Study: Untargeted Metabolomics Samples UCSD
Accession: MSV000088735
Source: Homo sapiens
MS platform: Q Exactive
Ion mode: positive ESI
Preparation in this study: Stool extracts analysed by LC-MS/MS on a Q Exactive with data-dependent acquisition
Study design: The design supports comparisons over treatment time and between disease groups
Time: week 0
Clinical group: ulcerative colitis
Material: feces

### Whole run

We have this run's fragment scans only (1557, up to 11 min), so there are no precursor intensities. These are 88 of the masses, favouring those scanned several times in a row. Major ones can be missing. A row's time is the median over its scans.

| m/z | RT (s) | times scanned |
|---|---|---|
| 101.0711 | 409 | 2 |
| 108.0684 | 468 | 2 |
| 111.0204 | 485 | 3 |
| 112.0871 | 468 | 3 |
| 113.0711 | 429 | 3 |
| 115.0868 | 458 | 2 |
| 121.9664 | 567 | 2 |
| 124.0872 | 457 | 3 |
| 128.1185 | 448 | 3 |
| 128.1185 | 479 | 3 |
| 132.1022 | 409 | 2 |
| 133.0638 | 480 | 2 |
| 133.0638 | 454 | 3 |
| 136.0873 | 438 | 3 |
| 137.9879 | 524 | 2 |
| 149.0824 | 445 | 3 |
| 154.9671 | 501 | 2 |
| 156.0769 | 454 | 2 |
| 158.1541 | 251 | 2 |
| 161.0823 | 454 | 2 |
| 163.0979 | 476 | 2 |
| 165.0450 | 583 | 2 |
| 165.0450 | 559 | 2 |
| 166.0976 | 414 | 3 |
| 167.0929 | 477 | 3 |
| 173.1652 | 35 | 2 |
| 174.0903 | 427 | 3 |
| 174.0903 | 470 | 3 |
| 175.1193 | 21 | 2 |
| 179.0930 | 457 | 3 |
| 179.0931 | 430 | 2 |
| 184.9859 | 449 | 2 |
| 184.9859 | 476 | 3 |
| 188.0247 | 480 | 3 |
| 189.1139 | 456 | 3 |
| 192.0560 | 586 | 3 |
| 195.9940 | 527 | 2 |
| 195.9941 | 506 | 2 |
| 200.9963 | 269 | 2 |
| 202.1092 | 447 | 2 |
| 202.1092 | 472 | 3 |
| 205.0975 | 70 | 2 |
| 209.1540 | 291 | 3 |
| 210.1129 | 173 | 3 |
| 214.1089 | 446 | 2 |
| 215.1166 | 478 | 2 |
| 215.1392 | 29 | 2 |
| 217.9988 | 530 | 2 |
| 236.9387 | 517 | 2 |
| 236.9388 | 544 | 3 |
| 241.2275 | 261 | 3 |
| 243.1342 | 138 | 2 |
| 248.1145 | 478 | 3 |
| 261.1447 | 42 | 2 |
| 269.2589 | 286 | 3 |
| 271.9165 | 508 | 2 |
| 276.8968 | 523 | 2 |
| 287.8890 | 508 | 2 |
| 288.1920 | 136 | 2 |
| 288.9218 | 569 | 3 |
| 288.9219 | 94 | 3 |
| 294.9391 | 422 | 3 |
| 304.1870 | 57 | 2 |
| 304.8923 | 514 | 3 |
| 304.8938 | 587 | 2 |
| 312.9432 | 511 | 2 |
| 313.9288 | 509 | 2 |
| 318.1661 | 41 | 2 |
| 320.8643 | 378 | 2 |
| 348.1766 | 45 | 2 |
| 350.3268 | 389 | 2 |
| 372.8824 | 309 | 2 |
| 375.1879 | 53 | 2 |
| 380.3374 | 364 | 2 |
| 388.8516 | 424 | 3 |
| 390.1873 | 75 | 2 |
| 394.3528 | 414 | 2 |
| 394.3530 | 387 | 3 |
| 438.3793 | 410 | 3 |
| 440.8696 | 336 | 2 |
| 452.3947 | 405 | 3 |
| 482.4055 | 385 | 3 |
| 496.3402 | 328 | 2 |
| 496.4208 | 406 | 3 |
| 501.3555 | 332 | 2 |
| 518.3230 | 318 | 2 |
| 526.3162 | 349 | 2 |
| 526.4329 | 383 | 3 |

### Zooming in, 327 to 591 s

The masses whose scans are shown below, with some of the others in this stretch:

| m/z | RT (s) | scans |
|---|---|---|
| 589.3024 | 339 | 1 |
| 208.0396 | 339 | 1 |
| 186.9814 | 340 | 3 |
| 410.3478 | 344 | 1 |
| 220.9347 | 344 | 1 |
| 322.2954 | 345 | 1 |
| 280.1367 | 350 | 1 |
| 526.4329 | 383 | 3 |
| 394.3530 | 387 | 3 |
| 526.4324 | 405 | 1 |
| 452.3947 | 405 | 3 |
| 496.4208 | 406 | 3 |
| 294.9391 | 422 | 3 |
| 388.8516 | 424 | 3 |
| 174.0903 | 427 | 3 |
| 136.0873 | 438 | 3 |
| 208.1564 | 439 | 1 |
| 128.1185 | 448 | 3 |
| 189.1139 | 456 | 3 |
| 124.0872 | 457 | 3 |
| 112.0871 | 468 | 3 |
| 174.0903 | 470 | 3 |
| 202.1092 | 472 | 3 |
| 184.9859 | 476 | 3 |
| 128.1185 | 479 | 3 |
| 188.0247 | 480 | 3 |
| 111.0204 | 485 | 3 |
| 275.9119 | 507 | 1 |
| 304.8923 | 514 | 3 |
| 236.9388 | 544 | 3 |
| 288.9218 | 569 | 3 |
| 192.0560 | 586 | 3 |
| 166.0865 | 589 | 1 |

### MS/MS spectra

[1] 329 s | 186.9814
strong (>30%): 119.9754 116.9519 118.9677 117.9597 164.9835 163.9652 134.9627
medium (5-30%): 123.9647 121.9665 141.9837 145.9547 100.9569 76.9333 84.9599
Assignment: Reads as inorganic or metal-containing ion. Estimated probability 0.80.

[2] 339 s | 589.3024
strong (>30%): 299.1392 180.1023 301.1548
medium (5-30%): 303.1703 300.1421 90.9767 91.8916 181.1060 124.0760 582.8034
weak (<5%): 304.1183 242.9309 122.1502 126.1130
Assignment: Tentatively C=CC1=C(C)C(Cc2[nH]c(Cc3[nH]c(C=C4NC(=O)C(C)=C4CC)c(C)c3CCC(=O)O)c(CCC(=O)O)c2C)NC1=O or a related isomer (C33H40N4O6, [M+H]+). Estimated probability 0.51.
Fragment ions: 124.0760 C7H10NO+; 180.1023 C10H14NO2+; 299.1392 C17H19N2O3+; 301.1548 C17H21N2O3+; 303.1703 C17H23N2O3+; 304.1183 C16H18NO5+

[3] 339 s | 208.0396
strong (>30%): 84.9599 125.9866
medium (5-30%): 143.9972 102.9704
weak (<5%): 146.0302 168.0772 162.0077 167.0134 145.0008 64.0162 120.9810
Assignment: Reads as calcium adduct ion (CaC7H10N3O2+). Estimated probability 0.80.

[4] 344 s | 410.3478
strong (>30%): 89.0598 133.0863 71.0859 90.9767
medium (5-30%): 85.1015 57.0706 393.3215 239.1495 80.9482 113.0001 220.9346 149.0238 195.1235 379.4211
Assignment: Tentatively 2-[2-[2-[2-(2-undecoxyethoxy)ethoxy]ethoxy]ethoxy]ethanol, CCCCCCCCCCCOCCOCCOCCOCCOCCO or a related isomer (C21H44O6, [M+NH4]+). Estimated probability 0.54.
Fragment ions: 57.0706 C4H9+; 71.0859 C5H11+; 85.1015 C6H13+; 195.1235 C8H19O5+; 239.1495 C10H23O6+; 393.3215 C21H45O6+ loss of NH3

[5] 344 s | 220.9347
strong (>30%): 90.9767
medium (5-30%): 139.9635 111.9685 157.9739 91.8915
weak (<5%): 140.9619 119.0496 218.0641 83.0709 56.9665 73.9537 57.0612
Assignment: Reads as inorganic or metal-containing ion. Estimated probability 0.80.

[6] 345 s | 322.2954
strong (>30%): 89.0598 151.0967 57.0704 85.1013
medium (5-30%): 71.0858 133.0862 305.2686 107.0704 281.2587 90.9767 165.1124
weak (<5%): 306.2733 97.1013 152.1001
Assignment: Likely 2-[2-(2-undecoxyethoxy)ethoxy]ethanol, CCCCCCCCCCCOCCOCCOCCO or a close isomer (C17H36O4, [M+NH4]+). Estimated probability 0.71.
Fragment ions: 57.0704 C4H9+; 71.0858 C5H11+; 85.1013 C6H13+; 97.1013 C7H13+; 107.0704 C4H11O3+; 151.0967 C6H15O4+; 165.1124 C7H17O4+; 305.2686 C17H37O4+ loss of NH3

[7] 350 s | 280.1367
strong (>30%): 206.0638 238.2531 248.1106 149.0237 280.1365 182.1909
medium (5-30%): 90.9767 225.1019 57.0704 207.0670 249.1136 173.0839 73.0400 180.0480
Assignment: Precursor loses CH4O to 248.1106. Small ions: 73.0400 C2H5N2O+, 57.0704 C4H9+.

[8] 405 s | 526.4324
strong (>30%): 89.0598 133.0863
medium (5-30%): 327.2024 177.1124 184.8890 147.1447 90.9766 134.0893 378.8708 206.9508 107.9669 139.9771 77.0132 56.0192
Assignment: Ion C27H60NO8+, likely [M+NH4]+ of C27H56O8; structure open. A better scan would help confirm this. Estimated probability 0.91.
Possible structures for C27H56O8 [M+NH4]+ (probability): 27% CCCCCCCCCCCCCOCCOCCOCCOCCOCCOCCOCCO; 6% CC(C)CCCCCCCCCCOCCOCCOCCOCCOCCOCCOCCO; 4% CCCCCCCCCCCC(C)OCCOCCOCCOCCOCCOCCOCCO (in silico); 63% other
Fragment ions: 327.2024 C14H31O8+

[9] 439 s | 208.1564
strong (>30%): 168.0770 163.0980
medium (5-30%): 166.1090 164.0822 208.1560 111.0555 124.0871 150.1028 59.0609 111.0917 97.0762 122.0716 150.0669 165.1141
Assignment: Ion formula probably C10H18N5+. Another ion of the same compound would help confirm this. Estimated probability 0.63.
Fragment ions: 59.0609 C2H7N2+; 97.0762 C5H9N2+; 111.0917 C6H11N2+ loss of C4H7N3; 122.0716 C6H8N3+ loss of C4H10N2; 124.0871 C6H10N3+ loss of C4H8N2; 150.1028 C8H12N3+ loss of C2H6N2; 163.0980 C8H11N4+ loss of C2H7N; 165.1141 C8H13N4+ loss of C2H5N; 166.1090 C7H12N5+ loss of C3H6; 208.1560 precursor

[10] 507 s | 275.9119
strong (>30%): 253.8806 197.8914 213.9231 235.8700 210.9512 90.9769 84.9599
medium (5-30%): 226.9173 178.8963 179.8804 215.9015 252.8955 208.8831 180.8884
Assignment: Reads as inorganic or metal-containing ion. Estimated probability 0.80.

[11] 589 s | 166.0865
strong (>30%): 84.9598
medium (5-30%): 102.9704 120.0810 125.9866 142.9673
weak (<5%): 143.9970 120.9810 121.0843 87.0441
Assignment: Ion formula C9H12NO2+; adduct and structure open. Much of the strong signal is not assigned to this ion.

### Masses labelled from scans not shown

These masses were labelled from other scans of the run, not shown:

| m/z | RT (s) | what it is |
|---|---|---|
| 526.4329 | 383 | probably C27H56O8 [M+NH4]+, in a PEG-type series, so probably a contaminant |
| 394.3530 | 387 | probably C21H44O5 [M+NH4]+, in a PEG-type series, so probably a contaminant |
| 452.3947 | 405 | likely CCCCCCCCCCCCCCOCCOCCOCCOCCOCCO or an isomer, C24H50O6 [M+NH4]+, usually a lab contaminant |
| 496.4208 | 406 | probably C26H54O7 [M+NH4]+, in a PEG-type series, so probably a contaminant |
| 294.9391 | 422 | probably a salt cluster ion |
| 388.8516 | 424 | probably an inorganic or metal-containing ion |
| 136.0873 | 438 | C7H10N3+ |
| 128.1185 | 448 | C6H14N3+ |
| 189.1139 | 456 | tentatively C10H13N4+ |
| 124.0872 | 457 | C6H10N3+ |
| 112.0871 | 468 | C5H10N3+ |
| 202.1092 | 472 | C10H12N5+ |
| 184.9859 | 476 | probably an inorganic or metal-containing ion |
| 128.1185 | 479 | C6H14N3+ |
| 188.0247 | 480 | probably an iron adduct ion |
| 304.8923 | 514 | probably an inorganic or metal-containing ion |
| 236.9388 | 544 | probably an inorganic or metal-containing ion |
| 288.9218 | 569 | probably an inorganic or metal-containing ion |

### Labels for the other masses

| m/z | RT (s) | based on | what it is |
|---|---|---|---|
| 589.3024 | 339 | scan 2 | tentatively C=CC1=C(C)C(Cc2[nH]c(Cc3[nH]c(C=C4NC(=O)C(C)=C4CC)c(C)c3CCC(=O)O)c(CCC(=O)O)c2C)NC1=O or an isomer, C33H40N4O6 [M+H]+ |
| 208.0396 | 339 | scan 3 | probably a calcium adduct ion |
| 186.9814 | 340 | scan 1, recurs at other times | probably an inorganic or metal-containing ion (perhaps background, or a peak's tail) |
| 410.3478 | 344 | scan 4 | tentatively 2-[2-[2-[2-(2-undecoxyethoxy)ethoxy]ethoxy]ethoxy]ethanol or an isomer, C21H44O6 [M+NH4]+, usually a lab contaminant |
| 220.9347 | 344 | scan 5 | probably an inorganic or metal-containing ion |
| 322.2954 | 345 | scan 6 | likely 2-[2-(2-undecoxyethoxy)ethoxy]ethanol or an isomer, C17H36O4 [M+NH4]+, usually a lab contaminant |
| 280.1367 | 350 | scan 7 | not assigned |
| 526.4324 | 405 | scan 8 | probably C27H56O8 [M+NH4]+, in a PEG-type series, so probably a contaminant |
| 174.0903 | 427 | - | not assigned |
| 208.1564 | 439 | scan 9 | tentatively C10H18N5+ |
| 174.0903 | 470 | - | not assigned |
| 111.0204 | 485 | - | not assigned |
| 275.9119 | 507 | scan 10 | probably an inorganic or metal-containing ion |
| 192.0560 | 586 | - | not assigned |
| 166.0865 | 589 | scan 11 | probably C9H12NO2+ (the spectrum may be mixed) |